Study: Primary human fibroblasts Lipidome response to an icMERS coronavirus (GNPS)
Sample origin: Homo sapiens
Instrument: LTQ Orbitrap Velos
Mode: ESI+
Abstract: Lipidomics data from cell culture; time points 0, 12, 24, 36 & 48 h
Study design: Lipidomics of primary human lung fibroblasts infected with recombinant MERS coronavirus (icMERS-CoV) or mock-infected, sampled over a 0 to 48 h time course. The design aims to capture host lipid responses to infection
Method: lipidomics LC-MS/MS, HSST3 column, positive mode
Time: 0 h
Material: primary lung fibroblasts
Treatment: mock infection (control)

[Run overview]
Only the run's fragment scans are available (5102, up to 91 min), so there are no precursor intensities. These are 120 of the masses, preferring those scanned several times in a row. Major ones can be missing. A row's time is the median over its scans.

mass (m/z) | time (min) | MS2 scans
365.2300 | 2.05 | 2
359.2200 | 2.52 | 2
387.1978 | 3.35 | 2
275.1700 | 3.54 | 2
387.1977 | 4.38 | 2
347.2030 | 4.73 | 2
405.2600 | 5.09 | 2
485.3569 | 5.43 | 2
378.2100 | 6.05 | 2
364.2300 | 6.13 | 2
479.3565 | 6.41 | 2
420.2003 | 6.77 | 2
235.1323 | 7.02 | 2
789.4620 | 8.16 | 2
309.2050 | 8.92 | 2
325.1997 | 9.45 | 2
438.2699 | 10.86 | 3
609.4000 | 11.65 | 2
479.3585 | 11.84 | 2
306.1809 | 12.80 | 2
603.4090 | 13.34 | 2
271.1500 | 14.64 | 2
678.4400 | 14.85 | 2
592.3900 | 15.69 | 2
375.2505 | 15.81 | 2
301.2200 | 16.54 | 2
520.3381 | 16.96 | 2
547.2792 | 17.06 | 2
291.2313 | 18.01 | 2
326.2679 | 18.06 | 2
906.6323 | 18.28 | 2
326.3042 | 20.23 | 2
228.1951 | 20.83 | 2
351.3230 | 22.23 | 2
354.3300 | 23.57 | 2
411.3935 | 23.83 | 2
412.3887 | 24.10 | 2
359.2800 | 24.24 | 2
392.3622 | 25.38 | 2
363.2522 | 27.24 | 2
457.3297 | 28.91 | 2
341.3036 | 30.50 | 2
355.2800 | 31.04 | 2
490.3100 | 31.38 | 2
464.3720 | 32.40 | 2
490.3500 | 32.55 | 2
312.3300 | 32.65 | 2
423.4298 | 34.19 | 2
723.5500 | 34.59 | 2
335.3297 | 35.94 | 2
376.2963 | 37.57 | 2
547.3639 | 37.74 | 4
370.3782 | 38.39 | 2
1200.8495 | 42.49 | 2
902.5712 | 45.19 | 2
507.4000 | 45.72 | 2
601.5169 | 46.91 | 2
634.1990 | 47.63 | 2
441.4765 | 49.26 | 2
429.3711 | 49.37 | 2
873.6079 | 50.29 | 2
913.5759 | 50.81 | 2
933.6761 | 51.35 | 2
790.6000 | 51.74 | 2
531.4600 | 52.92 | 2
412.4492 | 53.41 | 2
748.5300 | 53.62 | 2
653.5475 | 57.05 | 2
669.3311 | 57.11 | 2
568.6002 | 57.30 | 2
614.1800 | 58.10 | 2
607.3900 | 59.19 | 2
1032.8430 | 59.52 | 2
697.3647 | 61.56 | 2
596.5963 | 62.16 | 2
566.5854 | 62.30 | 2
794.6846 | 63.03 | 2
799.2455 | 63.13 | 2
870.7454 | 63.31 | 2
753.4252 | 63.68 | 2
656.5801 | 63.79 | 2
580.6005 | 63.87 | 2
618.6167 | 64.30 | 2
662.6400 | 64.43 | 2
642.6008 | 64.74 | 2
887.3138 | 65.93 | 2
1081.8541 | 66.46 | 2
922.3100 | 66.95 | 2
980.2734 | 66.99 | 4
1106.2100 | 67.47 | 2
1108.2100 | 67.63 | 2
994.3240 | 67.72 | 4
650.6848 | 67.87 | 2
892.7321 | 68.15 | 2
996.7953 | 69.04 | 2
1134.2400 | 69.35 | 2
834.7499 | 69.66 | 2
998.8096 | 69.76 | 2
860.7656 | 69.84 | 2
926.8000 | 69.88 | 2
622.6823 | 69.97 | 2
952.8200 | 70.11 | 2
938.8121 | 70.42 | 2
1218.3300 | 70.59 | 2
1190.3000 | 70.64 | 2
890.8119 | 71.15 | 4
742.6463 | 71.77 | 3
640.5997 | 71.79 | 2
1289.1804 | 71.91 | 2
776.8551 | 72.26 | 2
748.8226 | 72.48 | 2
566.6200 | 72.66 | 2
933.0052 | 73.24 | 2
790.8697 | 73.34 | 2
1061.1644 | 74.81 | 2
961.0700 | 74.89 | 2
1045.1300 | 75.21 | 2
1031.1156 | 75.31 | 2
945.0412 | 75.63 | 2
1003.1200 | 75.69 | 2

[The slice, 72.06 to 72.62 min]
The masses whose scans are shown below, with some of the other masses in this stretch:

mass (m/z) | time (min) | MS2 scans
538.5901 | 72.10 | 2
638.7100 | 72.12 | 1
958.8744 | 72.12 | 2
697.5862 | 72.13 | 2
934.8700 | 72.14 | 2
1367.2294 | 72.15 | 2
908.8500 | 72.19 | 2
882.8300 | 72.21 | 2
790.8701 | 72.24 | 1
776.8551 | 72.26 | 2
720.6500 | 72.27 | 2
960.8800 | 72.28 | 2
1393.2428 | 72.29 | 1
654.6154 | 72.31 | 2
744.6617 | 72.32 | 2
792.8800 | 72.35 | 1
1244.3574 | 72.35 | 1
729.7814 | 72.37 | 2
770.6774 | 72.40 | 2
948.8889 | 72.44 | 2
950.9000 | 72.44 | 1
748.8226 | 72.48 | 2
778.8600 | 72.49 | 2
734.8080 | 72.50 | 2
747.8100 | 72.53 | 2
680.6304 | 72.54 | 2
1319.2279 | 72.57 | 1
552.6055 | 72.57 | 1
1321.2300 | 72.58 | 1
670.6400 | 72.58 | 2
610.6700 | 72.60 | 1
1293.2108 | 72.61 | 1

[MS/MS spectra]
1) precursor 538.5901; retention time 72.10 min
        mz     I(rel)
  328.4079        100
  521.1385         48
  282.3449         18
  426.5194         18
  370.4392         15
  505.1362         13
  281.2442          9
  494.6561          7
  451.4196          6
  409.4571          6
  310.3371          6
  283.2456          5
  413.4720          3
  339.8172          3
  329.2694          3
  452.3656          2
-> Composition C36H76NO+; not identified further. A better scan would help confirm this.

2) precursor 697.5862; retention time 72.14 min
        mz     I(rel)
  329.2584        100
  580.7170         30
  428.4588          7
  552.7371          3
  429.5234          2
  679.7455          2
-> Composition C47H78NaO2+; not identified further. A better scan would help confirm this. Some main peaks are unassigned, so the spectrum may be mixed.

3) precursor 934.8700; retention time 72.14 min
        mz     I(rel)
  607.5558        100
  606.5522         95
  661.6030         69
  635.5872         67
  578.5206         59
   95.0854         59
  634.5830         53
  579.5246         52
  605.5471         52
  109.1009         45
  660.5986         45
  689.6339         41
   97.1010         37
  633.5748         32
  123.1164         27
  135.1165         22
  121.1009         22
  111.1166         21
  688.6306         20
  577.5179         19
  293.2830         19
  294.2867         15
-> Best ion formula, uncertain: C59H114NO6+. What was isolated is the M+2 isotope of that ion.

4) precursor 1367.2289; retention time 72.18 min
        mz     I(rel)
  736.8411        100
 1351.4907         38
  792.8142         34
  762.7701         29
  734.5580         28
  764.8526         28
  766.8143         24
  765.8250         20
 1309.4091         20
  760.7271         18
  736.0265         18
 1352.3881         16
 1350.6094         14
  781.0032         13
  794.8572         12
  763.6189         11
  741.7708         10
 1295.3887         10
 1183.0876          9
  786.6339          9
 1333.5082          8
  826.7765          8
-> Best ion formula, uncertain: C94H160NO4+. Another ion of the same compound would help confirm this. Some main peaks are unassigned, so the spectrum may be mixed.

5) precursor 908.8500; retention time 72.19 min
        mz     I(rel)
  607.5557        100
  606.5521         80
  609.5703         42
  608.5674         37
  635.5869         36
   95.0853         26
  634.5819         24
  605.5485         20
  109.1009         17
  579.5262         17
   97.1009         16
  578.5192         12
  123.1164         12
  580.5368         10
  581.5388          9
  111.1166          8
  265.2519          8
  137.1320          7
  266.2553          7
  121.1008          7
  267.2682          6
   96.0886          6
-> Fragments with one fitting formula: 137.1320 C10H17+, 123.1164 C9H15+, 121.1008 C9H13+, 111.1166 C8H15+, 109.1009 C8H13+, 97.1009 C7H13+, 95.0853 C7H11+. No formula scored well. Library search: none.

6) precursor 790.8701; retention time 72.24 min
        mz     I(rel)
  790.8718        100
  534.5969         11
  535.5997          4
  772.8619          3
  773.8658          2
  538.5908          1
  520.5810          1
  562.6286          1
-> [M+H]+ of C54H111NO; a weak lead is N,N-dioctadecyloctadecan-1-amine oxide, CCCCCCCCCCCCCCCCCC[N+]([O-])(CCCCCCCCCCCCCCCCCC)CCCCCCCCCCCCCCCCCC or something close to it.
Annotated peaks: 790.8718 precursor; 772.8619 C54H110N+ (H2O lost); 562.6286 C39H80N+; 538.5908 C36H76NO+; 534.5969 C37H76N+; 520.5810 C36H74N+

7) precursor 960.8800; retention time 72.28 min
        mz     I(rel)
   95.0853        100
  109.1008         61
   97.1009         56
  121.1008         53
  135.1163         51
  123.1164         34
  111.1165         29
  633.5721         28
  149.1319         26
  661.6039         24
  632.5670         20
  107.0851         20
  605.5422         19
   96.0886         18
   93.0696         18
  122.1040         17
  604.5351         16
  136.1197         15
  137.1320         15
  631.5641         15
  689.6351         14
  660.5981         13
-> Best ion formula, uncertain: C61H116NO6+.

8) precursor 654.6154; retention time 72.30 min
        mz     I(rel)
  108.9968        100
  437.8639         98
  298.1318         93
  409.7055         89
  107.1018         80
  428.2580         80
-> Best ion formula, uncertain: C44H80NO2+. A better scan would help confirm this.

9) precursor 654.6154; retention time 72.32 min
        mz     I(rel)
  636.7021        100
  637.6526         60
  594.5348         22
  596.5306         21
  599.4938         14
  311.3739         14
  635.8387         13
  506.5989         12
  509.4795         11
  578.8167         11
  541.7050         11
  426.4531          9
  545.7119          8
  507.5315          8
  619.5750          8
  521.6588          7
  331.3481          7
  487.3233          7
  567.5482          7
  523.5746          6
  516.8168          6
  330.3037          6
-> Reads as inorganic or metal-containing ion.

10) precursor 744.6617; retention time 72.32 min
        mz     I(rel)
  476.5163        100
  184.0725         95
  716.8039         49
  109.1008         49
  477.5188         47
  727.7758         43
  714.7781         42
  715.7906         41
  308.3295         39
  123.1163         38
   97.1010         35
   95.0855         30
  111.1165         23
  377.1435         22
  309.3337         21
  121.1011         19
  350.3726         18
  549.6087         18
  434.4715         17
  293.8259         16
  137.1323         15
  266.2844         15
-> Fragments with one fitting formula: 137.1323 C10H17+, 123.1163 C9H15+, 121.1011 C9H13+, 111.1165 C8H15+, 109.1008 C8H13+, 97.1010 C7H13+, 95.0855 C7H11+. No formula scored well. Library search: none.

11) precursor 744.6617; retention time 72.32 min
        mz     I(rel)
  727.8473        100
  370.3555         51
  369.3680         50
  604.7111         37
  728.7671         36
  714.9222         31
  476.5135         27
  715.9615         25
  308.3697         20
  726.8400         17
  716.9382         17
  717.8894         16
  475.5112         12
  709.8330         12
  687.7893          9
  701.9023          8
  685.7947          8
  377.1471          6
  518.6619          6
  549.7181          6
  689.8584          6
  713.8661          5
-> Best ion formula, uncertain: C51H86NO2+.

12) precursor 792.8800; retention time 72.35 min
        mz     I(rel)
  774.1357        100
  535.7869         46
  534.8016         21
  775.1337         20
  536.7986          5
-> Best ion formula, uncertain: C54H112NO+. What was isolated is the M+2 isotope of that ion.

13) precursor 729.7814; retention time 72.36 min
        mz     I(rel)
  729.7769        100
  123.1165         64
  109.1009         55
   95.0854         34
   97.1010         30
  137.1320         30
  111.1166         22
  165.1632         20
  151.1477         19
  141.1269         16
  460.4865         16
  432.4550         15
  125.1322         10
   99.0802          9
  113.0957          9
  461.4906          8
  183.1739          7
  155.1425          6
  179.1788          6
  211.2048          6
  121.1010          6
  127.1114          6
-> Formula candidates: C51H101O+, score 0.50. Top candidate: [M+H]+ of C51H100O. Under C51H101O+: fragments: 211.2048 C14H27O+, 183.1739 C12H23O+, 179.1788 C13H23+, 165.1632 C12H21+, 155.1425 C10H19O+, 151.1477 C11H19+, 141.1269 C9H17O+, 137.1320 C10H17+, 127.1114 C8H15O+, 125.1322 C9H17+, 123.1165 C9H15+, 121.1010 C9H13+, 113.0957 C7H13O+, 111.1166 C8H15+, 109.1009 C8H13+, 99.0802 C6H11O+, 97.1010 C7H13+, 95.0854 C7H11+. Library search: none.

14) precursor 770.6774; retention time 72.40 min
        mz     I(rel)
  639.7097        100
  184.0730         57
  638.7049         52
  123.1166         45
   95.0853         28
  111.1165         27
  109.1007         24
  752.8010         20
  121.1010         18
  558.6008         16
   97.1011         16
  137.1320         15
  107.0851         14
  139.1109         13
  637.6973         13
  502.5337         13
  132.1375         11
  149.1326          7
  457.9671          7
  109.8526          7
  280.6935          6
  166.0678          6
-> Fragments with one fitting formula: 149.1326 C11H17+, 137.1320 C10H17+, 132.1375 C7H18NO+, 123.1166 C9H15+, 121.1010 C9H13+, 111.1165 C8H15+, 109.1007 C8H13+, 107.0851 C8H11+, 97.1011 C7H13+, 95.0853 C7H11+. No formula scored well. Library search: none.

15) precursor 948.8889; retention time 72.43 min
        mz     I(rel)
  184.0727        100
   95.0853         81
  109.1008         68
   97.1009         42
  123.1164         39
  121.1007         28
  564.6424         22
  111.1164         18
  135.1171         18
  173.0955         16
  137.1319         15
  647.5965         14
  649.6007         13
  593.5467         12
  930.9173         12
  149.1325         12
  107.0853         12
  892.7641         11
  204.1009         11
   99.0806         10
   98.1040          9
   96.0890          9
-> Fragments with one fitting formula: 149.1325 C11H17+, 137.1319 C10H17+, 135.1171 C10H15+, 123.1164 C9H15+, 121.1007 C9H13+, 111.1164 C8H15+, 109.1008 C8H13+, 107.0853 C8H11+, 99.0806 C6H11O+, 97.1009 C7H13+, 95.0853 C7H11+. No formula scored well. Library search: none. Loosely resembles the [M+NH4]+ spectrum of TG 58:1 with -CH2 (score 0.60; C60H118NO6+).

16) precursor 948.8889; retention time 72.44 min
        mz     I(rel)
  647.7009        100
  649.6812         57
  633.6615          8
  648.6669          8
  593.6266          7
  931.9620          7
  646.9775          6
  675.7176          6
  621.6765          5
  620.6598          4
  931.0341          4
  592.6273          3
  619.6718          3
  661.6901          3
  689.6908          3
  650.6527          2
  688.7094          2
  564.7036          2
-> Best ion formula, uncertain: C60H118NO6+.
Annotated peaks: 649.6812 C44H89O2+; 648.6669 C43H86NO2+; 647.7009 C45H91O+

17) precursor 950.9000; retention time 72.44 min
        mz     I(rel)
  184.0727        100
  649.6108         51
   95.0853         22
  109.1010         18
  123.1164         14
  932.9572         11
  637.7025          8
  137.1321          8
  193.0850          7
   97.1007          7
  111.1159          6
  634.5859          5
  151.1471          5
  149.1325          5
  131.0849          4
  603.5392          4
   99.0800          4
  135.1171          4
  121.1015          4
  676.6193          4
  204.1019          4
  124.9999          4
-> Fragments with one fitting formula: 137.1321 C10H17+, 123.1164 C9H15+, 111.1159 C8H15+, 109.1010 C8H13+, 97.1007 C7H13+, 95.0853 C7H11+. No formula scored well. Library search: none.

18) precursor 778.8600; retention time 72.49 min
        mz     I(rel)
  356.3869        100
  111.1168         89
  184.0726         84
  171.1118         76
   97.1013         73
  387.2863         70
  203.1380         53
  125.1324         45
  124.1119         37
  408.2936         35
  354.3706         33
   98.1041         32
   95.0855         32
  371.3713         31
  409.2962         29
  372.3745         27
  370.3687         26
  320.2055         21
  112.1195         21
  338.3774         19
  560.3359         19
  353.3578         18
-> Fragments with one fitting formula: 125.1324 C9H17+, 124.1119 C8H14N+, 111.1168 C8H15+, 97.1013 C7H13+, 95.0855 C7H11+. No formula scored well. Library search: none.

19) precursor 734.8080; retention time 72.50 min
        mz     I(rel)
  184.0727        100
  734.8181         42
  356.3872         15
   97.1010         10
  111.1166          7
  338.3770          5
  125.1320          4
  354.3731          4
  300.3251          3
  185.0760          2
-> Fragments with one fitting formula: 111.1166 C8H15+, 97.1010 C7H13+. No formula scored well. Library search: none.

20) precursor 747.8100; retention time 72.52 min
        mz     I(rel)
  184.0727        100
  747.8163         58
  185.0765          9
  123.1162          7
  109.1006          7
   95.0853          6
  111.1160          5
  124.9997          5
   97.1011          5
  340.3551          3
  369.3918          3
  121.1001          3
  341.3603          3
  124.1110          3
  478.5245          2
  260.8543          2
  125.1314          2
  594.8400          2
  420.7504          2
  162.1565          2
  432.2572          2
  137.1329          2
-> Fragments with one fitting formula: 123.1162 C9H15+, 111.1160 C8H15+, 109.1006 C8H13+, 95.0853 C7H11+. No formula scored well. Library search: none.

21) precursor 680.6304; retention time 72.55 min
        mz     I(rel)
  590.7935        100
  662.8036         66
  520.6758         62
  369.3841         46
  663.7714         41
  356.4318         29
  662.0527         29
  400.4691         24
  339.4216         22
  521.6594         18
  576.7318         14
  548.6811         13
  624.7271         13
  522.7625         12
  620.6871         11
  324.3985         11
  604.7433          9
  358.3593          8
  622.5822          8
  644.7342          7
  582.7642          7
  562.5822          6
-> Reads as inorganic or metal-containing ion.

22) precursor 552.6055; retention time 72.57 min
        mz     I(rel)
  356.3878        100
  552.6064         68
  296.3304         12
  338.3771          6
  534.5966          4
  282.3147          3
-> Composition C37H78NO+; not identified further.
Annotated peaks: 552.6064 precursor; 356.3878 C23H50NO+ (C14H28 lost); 338.3771 C23H48N+; 296.3304 C20H42N+

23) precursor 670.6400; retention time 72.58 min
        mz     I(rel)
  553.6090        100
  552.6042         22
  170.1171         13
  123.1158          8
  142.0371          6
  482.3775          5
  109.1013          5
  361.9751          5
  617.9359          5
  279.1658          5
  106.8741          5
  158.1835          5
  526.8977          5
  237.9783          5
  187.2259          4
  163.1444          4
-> Reads as inorganic or metal-containing ion. A better scan would help confirm this.

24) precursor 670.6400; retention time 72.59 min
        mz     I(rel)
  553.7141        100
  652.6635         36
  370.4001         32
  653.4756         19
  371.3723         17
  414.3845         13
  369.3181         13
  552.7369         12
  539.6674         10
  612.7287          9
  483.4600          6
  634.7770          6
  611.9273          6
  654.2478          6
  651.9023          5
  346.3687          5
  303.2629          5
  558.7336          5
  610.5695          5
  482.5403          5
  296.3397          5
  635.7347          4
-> Reads as inorganic or metal-containing ion. A better scan would help confirm this.

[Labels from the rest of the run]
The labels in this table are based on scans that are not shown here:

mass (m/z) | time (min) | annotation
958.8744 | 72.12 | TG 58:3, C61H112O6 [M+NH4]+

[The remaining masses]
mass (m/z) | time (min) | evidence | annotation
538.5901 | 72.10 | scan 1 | probably C36H76NO+
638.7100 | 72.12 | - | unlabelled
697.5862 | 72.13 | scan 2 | probably C47H78NaO2+ (the spectrum may be mixed)
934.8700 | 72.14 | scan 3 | perhaps an isotope peak of C59H114NO6+
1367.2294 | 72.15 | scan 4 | tentatively C94H160NO4+ (the spectrum may be mixed)
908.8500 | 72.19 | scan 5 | unlabelled
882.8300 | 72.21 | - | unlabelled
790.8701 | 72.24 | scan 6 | tentatively N,N-dioctadecyloctadecan-1-amine oxide or an isomer, C54H111NO [M+H]+, usually a lab contaminant
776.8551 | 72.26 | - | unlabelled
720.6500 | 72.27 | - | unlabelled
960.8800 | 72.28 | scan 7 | perhaps an isotope peak of C61H116NO6+
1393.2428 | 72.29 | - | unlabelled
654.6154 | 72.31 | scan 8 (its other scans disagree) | tentatively C44H80NO2+
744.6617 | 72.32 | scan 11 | tentatively C51H86NO2+
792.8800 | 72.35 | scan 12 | perhaps an isotope peak of C54H112NO+
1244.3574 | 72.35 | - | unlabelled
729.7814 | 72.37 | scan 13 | unlabelled
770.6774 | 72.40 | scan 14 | unlabelled
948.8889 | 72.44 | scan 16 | tentatively C60H118NO6+
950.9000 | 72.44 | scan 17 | unlabelled
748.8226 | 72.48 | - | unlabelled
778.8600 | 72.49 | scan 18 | unlabelled
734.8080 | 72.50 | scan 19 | unlabelled
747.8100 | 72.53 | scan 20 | unlabelled
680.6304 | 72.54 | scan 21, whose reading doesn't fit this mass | unlabelled
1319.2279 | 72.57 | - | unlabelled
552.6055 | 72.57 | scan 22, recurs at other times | C37H78NO+ (perhaps background, or a peak's tail)
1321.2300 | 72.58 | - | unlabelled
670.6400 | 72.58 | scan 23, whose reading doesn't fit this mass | unlabelled
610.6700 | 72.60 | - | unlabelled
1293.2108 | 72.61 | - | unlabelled